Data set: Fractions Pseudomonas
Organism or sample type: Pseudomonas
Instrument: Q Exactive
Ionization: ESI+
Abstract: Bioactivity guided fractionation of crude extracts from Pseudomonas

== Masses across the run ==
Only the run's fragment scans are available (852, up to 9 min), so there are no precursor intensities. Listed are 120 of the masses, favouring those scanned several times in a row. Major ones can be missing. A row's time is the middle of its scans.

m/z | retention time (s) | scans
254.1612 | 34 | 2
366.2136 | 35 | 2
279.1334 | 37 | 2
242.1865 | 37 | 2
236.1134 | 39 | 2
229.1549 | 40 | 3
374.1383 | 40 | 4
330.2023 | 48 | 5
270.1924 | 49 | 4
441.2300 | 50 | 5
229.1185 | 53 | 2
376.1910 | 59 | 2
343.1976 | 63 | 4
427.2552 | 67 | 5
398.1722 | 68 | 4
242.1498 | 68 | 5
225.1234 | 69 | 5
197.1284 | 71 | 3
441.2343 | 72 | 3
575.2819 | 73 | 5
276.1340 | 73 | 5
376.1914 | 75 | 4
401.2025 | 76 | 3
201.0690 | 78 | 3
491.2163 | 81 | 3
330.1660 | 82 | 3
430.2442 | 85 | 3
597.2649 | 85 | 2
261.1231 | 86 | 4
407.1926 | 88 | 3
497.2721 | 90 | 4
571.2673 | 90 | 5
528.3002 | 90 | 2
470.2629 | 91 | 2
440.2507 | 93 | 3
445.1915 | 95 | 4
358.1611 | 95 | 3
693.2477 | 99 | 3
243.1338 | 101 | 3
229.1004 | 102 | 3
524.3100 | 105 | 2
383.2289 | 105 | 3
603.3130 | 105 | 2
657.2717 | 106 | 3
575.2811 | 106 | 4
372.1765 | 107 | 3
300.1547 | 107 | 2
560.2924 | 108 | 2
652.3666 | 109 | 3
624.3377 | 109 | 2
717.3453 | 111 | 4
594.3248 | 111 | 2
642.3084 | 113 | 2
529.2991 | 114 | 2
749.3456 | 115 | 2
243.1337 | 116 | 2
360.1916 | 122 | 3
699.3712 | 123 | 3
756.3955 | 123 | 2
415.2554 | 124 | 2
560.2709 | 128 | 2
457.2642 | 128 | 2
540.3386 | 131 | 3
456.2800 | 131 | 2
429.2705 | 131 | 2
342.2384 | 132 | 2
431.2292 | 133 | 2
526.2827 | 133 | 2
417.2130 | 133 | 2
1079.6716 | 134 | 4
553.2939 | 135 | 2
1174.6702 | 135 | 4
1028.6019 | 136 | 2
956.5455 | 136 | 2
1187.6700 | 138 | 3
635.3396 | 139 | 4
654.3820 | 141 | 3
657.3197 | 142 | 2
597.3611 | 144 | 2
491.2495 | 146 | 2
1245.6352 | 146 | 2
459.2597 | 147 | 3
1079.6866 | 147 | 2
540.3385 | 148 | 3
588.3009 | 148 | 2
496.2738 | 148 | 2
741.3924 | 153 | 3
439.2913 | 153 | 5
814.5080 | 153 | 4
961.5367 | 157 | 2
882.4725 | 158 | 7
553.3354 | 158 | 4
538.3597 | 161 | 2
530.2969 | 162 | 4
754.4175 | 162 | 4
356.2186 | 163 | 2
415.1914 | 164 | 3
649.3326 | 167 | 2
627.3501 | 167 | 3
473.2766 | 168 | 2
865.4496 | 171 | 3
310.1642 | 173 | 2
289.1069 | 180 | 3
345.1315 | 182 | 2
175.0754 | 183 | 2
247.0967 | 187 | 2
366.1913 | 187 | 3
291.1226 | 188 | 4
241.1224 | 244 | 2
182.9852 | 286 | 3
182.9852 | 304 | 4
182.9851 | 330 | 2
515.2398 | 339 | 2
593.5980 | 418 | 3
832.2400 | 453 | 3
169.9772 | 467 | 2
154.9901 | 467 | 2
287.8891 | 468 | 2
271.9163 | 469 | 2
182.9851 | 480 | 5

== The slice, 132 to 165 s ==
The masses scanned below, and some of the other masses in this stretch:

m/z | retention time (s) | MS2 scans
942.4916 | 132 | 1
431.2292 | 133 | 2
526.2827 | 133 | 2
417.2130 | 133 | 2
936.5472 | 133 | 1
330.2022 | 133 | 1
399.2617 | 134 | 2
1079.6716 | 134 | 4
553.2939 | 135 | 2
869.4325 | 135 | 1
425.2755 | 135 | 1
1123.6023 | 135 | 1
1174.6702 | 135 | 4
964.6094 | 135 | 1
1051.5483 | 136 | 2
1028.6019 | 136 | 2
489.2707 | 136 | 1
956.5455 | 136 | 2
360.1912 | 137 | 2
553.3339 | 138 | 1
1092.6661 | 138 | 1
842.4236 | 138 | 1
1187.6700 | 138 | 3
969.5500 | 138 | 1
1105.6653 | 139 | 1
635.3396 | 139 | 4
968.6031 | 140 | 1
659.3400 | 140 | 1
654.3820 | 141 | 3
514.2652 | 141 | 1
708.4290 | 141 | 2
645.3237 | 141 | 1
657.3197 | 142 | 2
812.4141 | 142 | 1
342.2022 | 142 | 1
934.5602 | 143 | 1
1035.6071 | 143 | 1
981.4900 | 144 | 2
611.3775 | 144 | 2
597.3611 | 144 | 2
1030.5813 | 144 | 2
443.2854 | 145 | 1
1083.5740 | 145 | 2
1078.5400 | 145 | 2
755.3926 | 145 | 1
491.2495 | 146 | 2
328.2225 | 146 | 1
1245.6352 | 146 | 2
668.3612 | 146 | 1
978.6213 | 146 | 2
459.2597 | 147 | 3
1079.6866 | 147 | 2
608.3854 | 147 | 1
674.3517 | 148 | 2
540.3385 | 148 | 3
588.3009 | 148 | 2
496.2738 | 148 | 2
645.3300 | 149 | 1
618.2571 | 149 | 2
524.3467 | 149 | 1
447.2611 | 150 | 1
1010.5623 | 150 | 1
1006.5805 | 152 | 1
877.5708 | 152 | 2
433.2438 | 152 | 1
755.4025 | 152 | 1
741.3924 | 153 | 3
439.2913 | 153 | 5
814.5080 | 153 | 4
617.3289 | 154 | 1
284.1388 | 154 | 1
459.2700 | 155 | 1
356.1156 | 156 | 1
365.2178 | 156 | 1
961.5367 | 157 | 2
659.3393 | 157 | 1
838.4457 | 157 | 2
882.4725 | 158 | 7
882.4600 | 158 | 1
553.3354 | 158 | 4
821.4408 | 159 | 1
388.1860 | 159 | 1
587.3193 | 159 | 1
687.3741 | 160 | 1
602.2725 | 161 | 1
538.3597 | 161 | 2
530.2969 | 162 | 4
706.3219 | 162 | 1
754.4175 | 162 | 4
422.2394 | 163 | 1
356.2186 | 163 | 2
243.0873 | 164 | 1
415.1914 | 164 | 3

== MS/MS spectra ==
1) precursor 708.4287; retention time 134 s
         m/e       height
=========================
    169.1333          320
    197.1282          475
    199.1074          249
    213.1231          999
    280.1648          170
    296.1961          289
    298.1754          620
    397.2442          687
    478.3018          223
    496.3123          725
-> [M+H]+ of C34H57N7O9; probably CC(C)C(NC(=O)C(NC(=O)C1CCCN1C(=O)C(N)C(C)O)C(C)C)C(=O)NC(C(=O)N1CCCC1C(=O)N1CCCC1C(=O)O)C(C)C or a near isomer. Confidence 0.79. Class: Polypeptides.
Assigned peaks: 169.1333 C9H17N2O+; 197.1282 C10H17N2O2+; 199.1074 C9H15N2O3+; 213.1231 C10H17N2O3+; 280.1648 C14H22N3O3+; 296.1961 C15H26N3O3+; 298.1754 C14H24N3O4+; 496.3123 C24H42N5O6+

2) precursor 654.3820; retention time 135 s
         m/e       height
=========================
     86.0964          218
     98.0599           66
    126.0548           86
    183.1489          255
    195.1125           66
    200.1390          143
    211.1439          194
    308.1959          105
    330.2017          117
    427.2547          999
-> [M+H]+ of C30H51N7O9; a weak lead is CCC(C)C(NC(=O)C(N)CC(N)=O)C(=O)N1CCCC1C(=O)N1CCCC1C(=O)NC(CC(C)C)C(=O)NC(C(=O)O)C(C)O or something close to it. Confidence 0.51. Class: Polypeptides.
Assigned peaks: 86.0964 C5H12N+; 98.0599 C5H8NO+; 126.0548 C6H8NO2+; 183.1489 C10H19N2O+; 195.1125 C10H15N2O2+; 200.1390 C9H18N3O2+; 211.1439 C11H19N2O2+; 308.1959 C16H26N3O3+; 427.2547 C20H35N4O6+

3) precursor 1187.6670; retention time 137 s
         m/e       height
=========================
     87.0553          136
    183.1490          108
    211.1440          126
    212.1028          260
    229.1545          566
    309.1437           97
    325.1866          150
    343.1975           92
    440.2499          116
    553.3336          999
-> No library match. No formula scored well. Fragments with one fitting formula: 87.0553 C3H7N2O+.

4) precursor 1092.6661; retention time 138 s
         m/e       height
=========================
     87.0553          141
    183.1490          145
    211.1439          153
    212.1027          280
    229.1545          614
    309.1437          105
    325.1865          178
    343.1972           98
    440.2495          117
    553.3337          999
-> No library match. No formula scored well. Fragments with one fitting formula: 87.0553 C3H7N2O+.

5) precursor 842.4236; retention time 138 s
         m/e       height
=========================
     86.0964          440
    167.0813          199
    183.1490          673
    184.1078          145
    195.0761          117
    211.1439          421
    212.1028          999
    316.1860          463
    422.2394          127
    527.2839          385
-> Ion formula probably C36H60N9O14+. Confidence 0.84.
Assigned peaks: 86.0964 C5H12N+; 167.0813 C8H11N2O2+; 183.1490 C10H19N2O+; 184.1078 C8H14N3O2+; 195.0761 C9H11N2O3+; 211.1439 C11H19N2O2+; 212.1028 C9H14N3O3+

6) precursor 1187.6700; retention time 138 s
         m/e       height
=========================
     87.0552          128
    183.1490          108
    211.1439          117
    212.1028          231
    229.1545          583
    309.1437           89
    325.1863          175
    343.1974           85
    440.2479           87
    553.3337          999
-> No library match. No formula scored well. Fragments with one fitting formula: 87.0552 C3H7N2O+.

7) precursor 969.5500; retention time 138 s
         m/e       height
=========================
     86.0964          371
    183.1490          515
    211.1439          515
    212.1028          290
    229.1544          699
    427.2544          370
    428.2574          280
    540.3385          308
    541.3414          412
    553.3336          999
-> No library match. No formula scored well. Fragments with one fitting formula: 86.0964 C5H12N+.

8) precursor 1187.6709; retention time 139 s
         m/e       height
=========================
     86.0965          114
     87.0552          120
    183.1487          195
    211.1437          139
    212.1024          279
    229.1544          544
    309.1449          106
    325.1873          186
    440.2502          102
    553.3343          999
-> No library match. No formula scored well. Fragments with one fitting formula: 87.0552 C3H7N2O+, 86.0965 C5H12N+.

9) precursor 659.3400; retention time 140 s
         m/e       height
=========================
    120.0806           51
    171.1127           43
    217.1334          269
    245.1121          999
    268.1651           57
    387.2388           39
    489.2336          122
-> [M+H]+ of C32H46N6O9; probably CC(NC(=O)C(N)C(C)C)C(=O)N1CCCC1C(=O)NC(Cc1ccccc1)C(=O)N1CCCC1C(=O)NC(CCC(=O)O)C(=O)O or a near isomer. Confidence 0.79. Class: Carboxylic acids and derivatives.
Assigned peaks: 120.0806 C8H10N+; 171.1127 C8H15N2O2+; 217.1334 C13H17N2O+; 245.1121 C10H17N2O5+; 268.1651 C13H22N3O3+; 489.2336 C24H33N4O7+

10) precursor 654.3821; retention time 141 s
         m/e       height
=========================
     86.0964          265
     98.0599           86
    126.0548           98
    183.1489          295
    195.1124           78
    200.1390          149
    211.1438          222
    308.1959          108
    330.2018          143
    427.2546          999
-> [M+H]+ of C30H51N7O9; a weak lead is CCC(C)C(NC(=O)C(N)CC(N)=O)C(=O)N1CCCC1C(=O)N1CCCC1C(=O)NC(CC(C)C)C(=O)NC(C(=O)O)C(C)O or something close to it. Confidence 0.51. Class: Polypeptides.
Assigned peaks: 86.0964 C5H12N+; 98.0599 C5H8NO+; 126.0548 C6H8NO2+; 183.1489 C10H19N2O+; 195.1124 C10H15N2O2+; 200.1390 C9H18N3O2+; 211.1438 C11H19N2O2+; 308.1959 C16H26N3O3+; 427.2546 C20H35N4O6+

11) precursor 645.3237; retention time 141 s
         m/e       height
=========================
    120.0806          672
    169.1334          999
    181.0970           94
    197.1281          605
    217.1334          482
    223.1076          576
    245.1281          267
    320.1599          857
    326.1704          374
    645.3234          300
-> C31H45N6O9+; most likely C31H44N6O9 as [M+H]+. No structure assigned. Confidence 0.74.
Ranked candidates for C31H44N6O9 [M+H]+: CC(C)CC1NC(=O)C(Cc2ccccc2)NC(=O)C2CCCN2C(=O)C(C)NC(=O)C(C(C)O)NC(=O)C(CC(=O)O)NC1=O 14%; CC(C)C(NC(=O)C1CCCN1)C(=O)NCC(=O)N1CCCC1C(=O)NC(Cc1ccccc1)C(=O)NC(CCC(=O)O)C(=O)O 11%; CCC(C)C(NC(=O)C(N)CC(=O)O)C(=O)N1CCCC1C(=O)N1CCCC1C(=O)NCC(=O)NC(Cc1ccccc1)C(=O)O 3%; not listed 72%
Assigned peaks: 120.0806 C8H10N+; 169.1334 C9H17N2O+; 181.0970 C9H13N2O2+; 197.1281 C10H17N2O2+; 217.1334 C13H17N2O+; 223.1076 C11H15N2O3+; 245.1281 C14H17N2O2+; 320.1599 C16H22N3O4+; 326.1704 C15H24N3O5+; 645.3234 C31H45N6O9+ (precursor)

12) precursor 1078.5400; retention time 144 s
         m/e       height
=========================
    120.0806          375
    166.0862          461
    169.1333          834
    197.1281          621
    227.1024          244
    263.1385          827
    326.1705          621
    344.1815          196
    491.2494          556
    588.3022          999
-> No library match. No formula scored well. Fragments with one fitting formula: 169.1333 C9H17N2O+, 120.0806 C8H10N+.

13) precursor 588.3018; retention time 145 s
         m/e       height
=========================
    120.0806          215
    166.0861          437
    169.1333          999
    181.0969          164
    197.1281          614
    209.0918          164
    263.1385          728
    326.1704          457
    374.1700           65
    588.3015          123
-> [M+H]+ of C29H41N5O8; probably CC(C)C(NC(=O)C1CCCN1)C(=O)NC(CCC(=O)O)C(=O)N1CCCC1C(=O)NC(Cc1ccccc1)C(=O)O or a near isomer. Confidence 0.79.
Assigned peaks: 120.0806 C8H10N+; 166.0861 C9H12NO2+; 169.1333 C9H17N2O+; 181.0969 C9H13N2O2+; 197.1281 C10H17N2O2+; 209.0918 C10H13N2O3+; 263.1385 C14H19N2O3+; 326.1704 C15H24N3O5+; 374.1700 C19H24N3O5+; 588.3015 C29H42N5O8+ (precursor)

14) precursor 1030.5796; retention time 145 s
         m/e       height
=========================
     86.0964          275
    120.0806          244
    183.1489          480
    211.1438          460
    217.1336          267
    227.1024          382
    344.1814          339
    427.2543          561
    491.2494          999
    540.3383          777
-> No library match. No formula scored well. Fragments with one fitting formula: 120.0806 C8H10N+, 86.0964 C5H12N+.

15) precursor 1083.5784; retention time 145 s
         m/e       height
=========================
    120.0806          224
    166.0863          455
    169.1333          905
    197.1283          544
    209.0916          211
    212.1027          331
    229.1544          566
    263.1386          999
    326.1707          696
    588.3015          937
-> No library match. No formula scored well. Fragments with one fitting formula: 169.1333 C9H17N2O+, 120.0806 C8H10N+.

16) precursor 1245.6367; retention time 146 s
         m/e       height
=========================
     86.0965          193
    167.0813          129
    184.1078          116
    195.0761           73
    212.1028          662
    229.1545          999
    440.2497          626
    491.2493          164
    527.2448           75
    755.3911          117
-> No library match. No formula scored well. Fragments with one fitting formula: 167.0813 C8H11N2O2+, 86.0965 C5H12N+.

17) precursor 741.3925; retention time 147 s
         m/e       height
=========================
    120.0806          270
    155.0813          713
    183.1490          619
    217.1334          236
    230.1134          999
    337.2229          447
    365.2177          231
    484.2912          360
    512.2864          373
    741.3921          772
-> C36H53N8O9+; most likely C36H52N8O9 as [M+H]+. No structure assigned. Confidence 0.85.
Ranked candidates for C36H52N8O9 [M+H]+: CCC(C)C(NC(=O)C1CCCN1C(=O)CNC(=O)C1CCCN1C(=O)C(N)Cc1ccccc1)C(=O)N1CCCC1C(=O)NC(CC(N)=O)C(=O)O 47%; not listed 53%
Assigned peaks: 120.0806 C8H10N+; 155.0813 C7H11N2O2+; 183.1490 C10H19N2O+; 217.1334 C13H17N2O+; 741.3921 C36H53N8O9+ (precursor)

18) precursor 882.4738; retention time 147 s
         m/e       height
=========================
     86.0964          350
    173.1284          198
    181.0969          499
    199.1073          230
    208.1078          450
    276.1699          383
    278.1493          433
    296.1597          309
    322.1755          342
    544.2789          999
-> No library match. No formula scored well. Fragments with one fitting formula: 173.1284 C8H17N2O2+, 86.0964 C5H12N+.

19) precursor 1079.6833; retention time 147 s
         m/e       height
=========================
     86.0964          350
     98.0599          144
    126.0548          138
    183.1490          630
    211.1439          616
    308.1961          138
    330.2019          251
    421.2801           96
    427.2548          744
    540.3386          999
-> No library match. No formula scored well. Fragments with one fitting formula: 126.0548 C6H8NO2+, 98.0599 C5H8NO+, 86.0964 C5H12N+.

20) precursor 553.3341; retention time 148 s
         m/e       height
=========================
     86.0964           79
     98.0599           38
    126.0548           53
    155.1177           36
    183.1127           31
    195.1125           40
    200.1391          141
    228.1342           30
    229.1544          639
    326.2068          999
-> [M+H]+ of C26H44N6O7; a weak lead is CCC(C)C(NC(=O)C(N)CC(N)=O)C(=O)N1CCCC1C(=O)N1CCCC1C(=O)NC(CC(C)C)C(=O)O or something close to it. Confidence 0.53.
Assigned peaks: 86.0964 C5H12N+; 126.0548 C6H8NO2+; 195.1125 C10H15N2O2+; 200.1391 C9H18N3O2+; 229.1544 C11H21N2O3+; 326.2068 C16H28N3O4+

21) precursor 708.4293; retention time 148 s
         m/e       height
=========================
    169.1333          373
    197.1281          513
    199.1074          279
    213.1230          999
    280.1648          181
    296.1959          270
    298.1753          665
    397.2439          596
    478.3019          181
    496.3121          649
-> [M+H]+ of C34H57N7O9; probably CC(C)C(NC(=O)C(NC(=O)C1CCCN1C(=O)C(N)C(C)O)C(C)C)C(=O)NC(C(=O)N1CCCC1C(=O)N1CCCC1C(=O)O)C(C)C or a near isomer. Confidence 0.78. Class: Polypeptides.
Assigned peaks: 169.1333 C9H17N2O+; 197.1281 C10H17N2O2+; 199.1074 C9H15N2O3+; 213.1230 C10H17N2O3+; 280.1648 C14H22N3O3+; 296.1959 C15H26N3O3+; 298.1753 C14H24N3O4+; 496.3121 C24H42N5O6+

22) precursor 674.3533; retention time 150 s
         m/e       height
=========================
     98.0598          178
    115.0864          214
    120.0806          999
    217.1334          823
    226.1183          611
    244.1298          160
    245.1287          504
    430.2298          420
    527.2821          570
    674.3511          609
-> [M+H]+ of C32H47N7O9; probably CC(C)C(NC(=O)C(CO)NC(=O)C(CCC(N)=O)NC(=O)C1CCCN1C(=O)C1CCCN1C(=O)C(N)Cc1ccccc1)C(=O)O or a near isomer. Confidence 0.75.
Assigned peaks: 98.0598 C5H8NO+; 115.0864 C5H11N2O+; 120.0806 C8H10N+; 217.1334 C13H17N2O+; 226.1183 C10H16N3O3+; 245.1287 C14H17N2O2+; 430.2298 C18H32N5O7+; 527.2821 C23H39N6O8+; 674.3511 C32H48N7O9+ (precursor)

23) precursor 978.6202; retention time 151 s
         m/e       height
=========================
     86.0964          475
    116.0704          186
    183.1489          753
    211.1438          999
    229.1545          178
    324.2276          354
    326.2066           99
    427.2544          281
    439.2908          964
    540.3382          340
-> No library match. No formula scored well. Fragments with one fitting formula: 116.0704 C5H10NO2+, 86.0964 C5H12N+.

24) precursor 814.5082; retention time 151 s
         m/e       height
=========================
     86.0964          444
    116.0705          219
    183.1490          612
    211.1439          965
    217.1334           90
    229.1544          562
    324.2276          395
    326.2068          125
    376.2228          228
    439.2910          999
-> Ion formula probably C42H68N7O9+. Confidence 0.60.
Assigned peaks: 86.0964 C5H12N+; 116.0705 C5H10NO2+; 183.1490 C10H19N2O+; 211.1439 C11H19N2O2+; 217.1334 C13H17N2O+; 229.1544 C11H21N2O3+; 324.2276 C17H30N3O3+

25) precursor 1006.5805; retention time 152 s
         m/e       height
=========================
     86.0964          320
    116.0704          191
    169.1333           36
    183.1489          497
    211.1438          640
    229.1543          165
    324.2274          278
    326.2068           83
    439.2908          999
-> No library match. No formula scored well. Fragments with one fitting formula: 116.0704 C5H10NO2+, 86.0964 C5H12N+.

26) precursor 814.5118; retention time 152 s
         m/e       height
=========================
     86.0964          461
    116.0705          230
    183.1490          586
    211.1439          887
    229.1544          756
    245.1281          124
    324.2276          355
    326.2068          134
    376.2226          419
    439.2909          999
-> Ion formula probably C42H68N7O9+. Confidence 0.60.
Assigned peaks: 86.0964 C5H12N+; 116.0705 C5H10NO2+; 183.1490 C10H19N2O+; 211.1439 C11H19N2O2+; 229.1544 C11H21N2O3+; 245.1281 C14H17N2O2+; 324.2276 C17H30N3O3+

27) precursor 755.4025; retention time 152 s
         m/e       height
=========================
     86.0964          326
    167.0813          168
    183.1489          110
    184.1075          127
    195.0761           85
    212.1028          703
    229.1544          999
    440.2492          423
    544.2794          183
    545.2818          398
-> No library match. No formula scored well. Fragments with one fitting formula: 167.0813 C8H11N2O2+, 86.0964 C5H12N+.

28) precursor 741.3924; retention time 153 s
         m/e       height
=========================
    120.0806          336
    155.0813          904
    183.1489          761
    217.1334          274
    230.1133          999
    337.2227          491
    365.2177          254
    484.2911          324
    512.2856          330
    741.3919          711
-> C36H53N8O9+; most likely C36H52N8O9 as [M+H]+. No structure assigned. Confidence 0.85.
Ranked candidates for C36H52N8O9 [M+H]+: CCC(C)C(NC(=O)C1CCCN1C(=O)CNC(=O)C1CCCN1C(=O)C(N)Cc1ccccc1)C(=O)N1CCCC1C(=O)NC(CC(N)=O)C(=O)O 47%; not listed 53%
Assigned peaks: 120.0806 C8H10N+; 155.0813 C7H11N2O2+; 183.1489 C10H19N2O+; 217.1334 C13H17N2O+; 230.1133 C9H16N3O4+; 741.3919 C36H53N8O9+ (precursor)

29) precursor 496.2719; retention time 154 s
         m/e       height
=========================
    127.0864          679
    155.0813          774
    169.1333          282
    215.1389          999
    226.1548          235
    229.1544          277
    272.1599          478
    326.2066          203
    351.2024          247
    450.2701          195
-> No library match. No formula scored well. Fragments with one fitting formula: 155.0813 C7H11N2O2+, 127.0864 C6H11N2O+.

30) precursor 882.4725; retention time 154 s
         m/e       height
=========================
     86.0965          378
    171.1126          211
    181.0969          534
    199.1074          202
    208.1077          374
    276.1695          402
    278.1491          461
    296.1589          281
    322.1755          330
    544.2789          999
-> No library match. No formula scored well. Fragments with one fitting formula: 171.1126 C8H15N2O2+, 86.0965 C5H12N+.

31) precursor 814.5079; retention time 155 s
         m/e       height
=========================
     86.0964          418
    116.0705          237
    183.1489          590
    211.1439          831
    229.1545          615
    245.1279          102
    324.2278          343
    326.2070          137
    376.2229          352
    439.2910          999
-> Ion formula probably C42H68N7O9+. Confidence 0.60.
Assigned peaks: 86.0964 C5H12N+; 116.0705 C5H10NO2+; 183.1489 C10H19N2O+; 211.1439 C11H19N2O2+; 229.1545 C11H21N2O3+; 245.1279 C14H17N2O2+; 324.2278 C17H30N3O3+

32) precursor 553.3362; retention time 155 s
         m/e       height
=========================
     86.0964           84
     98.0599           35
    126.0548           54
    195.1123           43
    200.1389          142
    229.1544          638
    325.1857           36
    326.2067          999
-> [M+H]+ of C26H44N6O7; a weak lead is CCC(C)C(NC(=O)C(N)CC(N)=O)C(=O)N1CCCC1C(=O)N1CCCC1C(=O)NC(CC(C)C)C(=O)O or something close to it. Confidence 0.53. Class: Polypeptides.
Assigned peaks: 86.0964 C5H12N+; 126.0548 C6H8NO2+; 195.1123 C10H15N2O2+; 200.1389 C9H18N3O2+; 229.1544 C11H21N2O3+; 326.2067 C16H28N3O4+

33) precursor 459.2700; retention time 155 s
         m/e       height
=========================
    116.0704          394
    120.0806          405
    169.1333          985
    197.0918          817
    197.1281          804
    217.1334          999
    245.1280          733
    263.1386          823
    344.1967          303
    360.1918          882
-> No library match. No formula scored well. Fragments with one fitting formula: 120.0806 C8H10N+, 116.0704 C5H10NO2+.

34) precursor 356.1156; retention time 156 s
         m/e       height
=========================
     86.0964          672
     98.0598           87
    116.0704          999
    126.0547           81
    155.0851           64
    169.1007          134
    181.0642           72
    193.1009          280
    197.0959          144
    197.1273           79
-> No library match. Tentative formulas, best first: C18H19N3O3P+, score 0.51; C19H19ClN3O2+, score 0.37. The first would be C18H18N3O3P as [M+H]+. If C18H19N3O3P+: peaks explained: 193.1009 C15H13+, 169.1007 C13H13+, 155.0851 C12H11+, 86.0964 C5H12N+.

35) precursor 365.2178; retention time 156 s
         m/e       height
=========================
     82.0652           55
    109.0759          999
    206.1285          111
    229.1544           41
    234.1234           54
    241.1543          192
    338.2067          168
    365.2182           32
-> C18H29N4O4+; most likely C18H28N4O4 as [M+H]+. No structure assigned. Confidence 0.75.
Assigned peaks: 82.0652 C5H8N+; 109.0759 C6H9N2+; 206.1285 C11H16N3O+; 229.1544 C11H21N2O3+; 234.1234 C12H16N3O2+; 241.1543 C12H21N2O3+; 338.2067 C17H28N3O4+ (HCN lost); 365.2182 C18H29N4O4+ (precursor)

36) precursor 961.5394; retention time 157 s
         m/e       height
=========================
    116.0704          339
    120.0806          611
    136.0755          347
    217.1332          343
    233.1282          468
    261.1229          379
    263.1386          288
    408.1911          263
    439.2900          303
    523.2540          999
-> Ion formula probably C50H73N8O11+. Confidence 0.69.
Assigned peaks: 116.0704 C5H10NO2+; 120.0806 C8H10N+; 136.0755 C8H10NO+; 217.1332 C13H17N2O+; 233.1282 C13H17N2O2+; 261.1229 C14H17N2O3+; 263.1386 C14H19N2O3+

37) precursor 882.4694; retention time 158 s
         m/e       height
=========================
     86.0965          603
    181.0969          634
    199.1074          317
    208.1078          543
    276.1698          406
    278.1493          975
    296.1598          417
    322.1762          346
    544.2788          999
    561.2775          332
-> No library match. No formula scored well. Fragments with one fitting formula: 86.0965 C5H12N+.

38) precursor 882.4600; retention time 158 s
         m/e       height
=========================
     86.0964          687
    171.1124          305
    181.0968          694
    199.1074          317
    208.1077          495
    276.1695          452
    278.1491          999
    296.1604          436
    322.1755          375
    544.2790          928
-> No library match. No formula scored well. Fragments with one fitting formula: 86.0964 C5H12N+.

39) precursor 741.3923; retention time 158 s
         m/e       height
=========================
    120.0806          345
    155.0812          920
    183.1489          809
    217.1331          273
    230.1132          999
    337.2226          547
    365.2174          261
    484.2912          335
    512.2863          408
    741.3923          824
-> C36H53N8O9+; most likely C36H52N8O9 as [M+H]+. No structure assigned. Confidence 0.85.
Ranked candidates for C36H52N8O9 [M+H]+: CCC(C)C(NC(=O)C1CCCN1C(=O)CNC(=O)C1CCCN1C(=O)C(N)Cc1ccccc1)C(=O)N1CCCC1C(=O)NC(CC(N)=O)C(=O)O 47%; not listed 53%
Assigned peaks: 120.0806 C8H10N+; 155.0812 C7H11N2O2+; 183.1489 C10H19N2O+; 217.1331 C13H17N2O+; 230.1132 C9H16N3O4+; 741.3923 C36H53N8O9+ (precursor)

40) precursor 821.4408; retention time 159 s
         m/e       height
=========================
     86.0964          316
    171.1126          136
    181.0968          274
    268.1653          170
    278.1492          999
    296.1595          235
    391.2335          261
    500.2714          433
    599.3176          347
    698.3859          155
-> C38H61N8O12+; most likely C38H60N8O12 as [M+H]+. No structure assigned. A better scan would help confirm this. Confidence 0.71.
Ranked candidates for C38H60N8O12 [M+H]+: CC(C)CC(NC(=O)C(NC(=O)C1CCCN1C(=O)C(CCC(=O)O)NC(=O)C1CCC(=O)N1)C(C)C)C(=O)NCC(=O)N1CCCC1C(=O)NC(C(=O)O)C(C)C (in silico) 12%; not listed 88%
Assigned peaks: 86.0964 C5H12N+; 171.1126 C8H15N2O2+; 181.0968 C9H13N2O2+; 268.1653 C13H22N3O3+; 278.1492 C14H20N3O3+; 296.1595 C14H22N3O4+

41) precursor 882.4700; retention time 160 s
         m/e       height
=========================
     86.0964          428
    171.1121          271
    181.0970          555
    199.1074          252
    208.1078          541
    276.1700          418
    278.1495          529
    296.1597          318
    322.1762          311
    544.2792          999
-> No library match. No formula scored well. Fragments with one fitting formula: 86.0964 C5H12N+.

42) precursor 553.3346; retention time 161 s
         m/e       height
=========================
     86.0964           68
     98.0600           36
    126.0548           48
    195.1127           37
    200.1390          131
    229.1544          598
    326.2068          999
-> [M+H]+ of C26H44N6O7; a weak lead is CCC(C)C(NC(=O)C(N)CC(N)=O)C(=O)N1CCCC1C(=O)N1CCCC1C(=O)NC(CC(C)C)C(=O)O or something close to it. Confidence 0.53. Class: Polypeptides.
Assigned peaks: 86.0964 C5H12N+; 126.0548 C6H8NO2+; 200.1390 C9H18N3O2+; 229.1544 C11H21N2O3+; 326.2068 C16H28N3O4+

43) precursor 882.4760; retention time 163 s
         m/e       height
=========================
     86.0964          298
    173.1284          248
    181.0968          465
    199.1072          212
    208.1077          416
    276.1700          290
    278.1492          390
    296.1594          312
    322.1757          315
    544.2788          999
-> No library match. No formula scored well. Fragments with one fitting formula: 86.0964 C5H12N+.

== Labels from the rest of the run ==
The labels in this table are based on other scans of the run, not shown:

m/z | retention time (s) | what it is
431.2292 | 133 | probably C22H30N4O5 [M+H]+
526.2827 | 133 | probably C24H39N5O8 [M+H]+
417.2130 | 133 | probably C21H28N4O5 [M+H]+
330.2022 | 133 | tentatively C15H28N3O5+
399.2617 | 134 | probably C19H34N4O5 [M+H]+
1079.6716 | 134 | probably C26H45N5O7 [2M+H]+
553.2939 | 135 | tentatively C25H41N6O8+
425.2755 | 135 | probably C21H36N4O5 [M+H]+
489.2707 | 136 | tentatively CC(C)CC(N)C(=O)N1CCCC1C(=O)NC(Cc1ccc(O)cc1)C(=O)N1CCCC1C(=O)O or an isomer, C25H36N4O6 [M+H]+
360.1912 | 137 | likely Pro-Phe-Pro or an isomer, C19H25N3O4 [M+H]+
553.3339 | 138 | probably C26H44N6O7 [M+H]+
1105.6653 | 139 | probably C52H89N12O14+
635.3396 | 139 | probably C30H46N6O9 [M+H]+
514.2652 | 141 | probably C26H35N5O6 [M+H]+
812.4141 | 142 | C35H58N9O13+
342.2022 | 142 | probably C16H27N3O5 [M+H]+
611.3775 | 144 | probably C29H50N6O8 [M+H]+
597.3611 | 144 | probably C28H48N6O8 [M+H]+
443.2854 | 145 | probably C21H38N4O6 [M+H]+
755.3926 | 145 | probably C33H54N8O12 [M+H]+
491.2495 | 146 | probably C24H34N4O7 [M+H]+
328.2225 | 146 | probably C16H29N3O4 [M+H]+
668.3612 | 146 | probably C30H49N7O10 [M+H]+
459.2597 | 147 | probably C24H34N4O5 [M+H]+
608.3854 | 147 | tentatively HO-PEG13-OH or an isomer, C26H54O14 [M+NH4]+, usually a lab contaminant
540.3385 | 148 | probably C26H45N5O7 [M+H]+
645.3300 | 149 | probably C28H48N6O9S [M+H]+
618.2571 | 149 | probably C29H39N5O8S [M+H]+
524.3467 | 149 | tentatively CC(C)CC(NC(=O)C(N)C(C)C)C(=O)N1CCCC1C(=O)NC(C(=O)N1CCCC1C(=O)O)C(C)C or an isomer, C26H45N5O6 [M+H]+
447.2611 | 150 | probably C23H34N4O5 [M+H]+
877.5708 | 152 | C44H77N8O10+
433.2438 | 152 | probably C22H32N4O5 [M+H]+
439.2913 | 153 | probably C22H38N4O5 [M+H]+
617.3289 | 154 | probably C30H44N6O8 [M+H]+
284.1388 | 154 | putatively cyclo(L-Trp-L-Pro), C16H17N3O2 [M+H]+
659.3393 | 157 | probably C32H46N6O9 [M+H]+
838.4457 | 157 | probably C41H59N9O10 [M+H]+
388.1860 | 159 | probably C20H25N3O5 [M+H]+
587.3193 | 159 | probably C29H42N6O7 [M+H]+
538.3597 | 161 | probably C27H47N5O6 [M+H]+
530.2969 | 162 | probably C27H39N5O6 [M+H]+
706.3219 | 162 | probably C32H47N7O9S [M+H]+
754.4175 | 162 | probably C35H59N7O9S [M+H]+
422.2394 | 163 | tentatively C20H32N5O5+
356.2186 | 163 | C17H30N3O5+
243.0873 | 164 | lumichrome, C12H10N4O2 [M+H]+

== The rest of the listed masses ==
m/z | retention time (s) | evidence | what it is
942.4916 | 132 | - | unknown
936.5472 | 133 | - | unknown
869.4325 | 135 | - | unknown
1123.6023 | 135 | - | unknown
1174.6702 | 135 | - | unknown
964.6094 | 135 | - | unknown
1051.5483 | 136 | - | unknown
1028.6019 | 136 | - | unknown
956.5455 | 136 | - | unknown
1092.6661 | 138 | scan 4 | unknown
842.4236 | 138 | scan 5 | tentatively C36H60N9O14+
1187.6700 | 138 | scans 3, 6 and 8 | unknown
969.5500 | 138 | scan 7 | unknown
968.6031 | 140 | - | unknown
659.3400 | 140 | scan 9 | likely CC(NC(=O)C(N)C(C)C)C(=O)N1CCCC1C(=O)NC(Cc1ccccc1)C(=O)N1CCCC1C(=O)NC(CCC(=O)O)C(=O)O or an isomer, C32H46N6O9 [M+H]+
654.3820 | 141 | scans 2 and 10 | tentatively CCC(C)C(NC(=O)C(N)CC(N)=O)C(=O)N1CCCC1C(=O)N1CCCC1C(=O)NC(CC(C)C)C(=O)NC(C(=O)O)C(C)O or an isomer, C30H51N7O9 [M+H]+
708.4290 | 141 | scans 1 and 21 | likely CC(C)C(NC(=O)C(NC(=O)C1CCCN1C(=O)C(N)C(C)O)C(C)C)C(=O)NC(C(=O)N1CCCC1C(=O)N1CCCC1C(=O)O)C(C)C or an isomer, C34H57N7O9 [M+H]+
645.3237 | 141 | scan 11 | probably C31H44N6O9 [M+H]+
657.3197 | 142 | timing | probably [M+Na]+ of the molecule that gives 635.3396 (C30H46N6O9)
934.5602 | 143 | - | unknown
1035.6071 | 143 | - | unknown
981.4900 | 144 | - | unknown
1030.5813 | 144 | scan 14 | unknown
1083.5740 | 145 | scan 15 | unknown
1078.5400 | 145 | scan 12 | unknown
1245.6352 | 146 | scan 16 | unknown
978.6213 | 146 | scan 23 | unknown
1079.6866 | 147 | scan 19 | unknown
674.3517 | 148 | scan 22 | likely CC(C)C(NC(=O)C(CO)NC(=O)C(CCC(N)=O)NC(=O)C1CCCN1C(=O)C1CCCN1C(=O)C(N)Cc1ccccc1)C(=O)O or an isomer, C32H47N7O9 [M+H]+
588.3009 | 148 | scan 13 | likely CC(C)C(NC(=O)C1CCCN1)C(=O)NC(CCC(=O)O)C(=O)N1CCCC1C(=O)NC(Cc1ccccc1)C(=O)O or an isomer, C29H41N5O8 [M+H]+
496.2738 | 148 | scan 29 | unknown
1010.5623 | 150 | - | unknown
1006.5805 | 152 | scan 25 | unknown
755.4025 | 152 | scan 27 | unknown
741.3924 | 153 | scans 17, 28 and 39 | probably C36H52N8O9 [M+H]+
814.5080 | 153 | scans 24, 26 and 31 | tentatively C42H68N7O9+
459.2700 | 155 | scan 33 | unknown
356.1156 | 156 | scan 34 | unknown
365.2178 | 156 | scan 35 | probably C18H28N4O4 [M+H]+
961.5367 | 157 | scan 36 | tentatively C50H73N8O11+
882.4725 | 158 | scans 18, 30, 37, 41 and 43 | unknown
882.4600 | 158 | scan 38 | unknown
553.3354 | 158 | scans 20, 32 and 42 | tentatively CCC(C)C(NC(=O)C(N)CC(N)=O)C(=O)N1CCCC1C(=O)N1CCCC1C(=O)NC(CC(C)C)C(=O)O or an isomer, C26H44N6O7 [M+H]+
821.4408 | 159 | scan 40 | probably C38H60N8O12 [M+H]+
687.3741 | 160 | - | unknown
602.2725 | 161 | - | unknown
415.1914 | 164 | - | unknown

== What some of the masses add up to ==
- At 139 s, 2 masses probably come from one molecule, C30H46N6O9: 635.3396 [M+H]+ and 657.3197 [M+Na]+.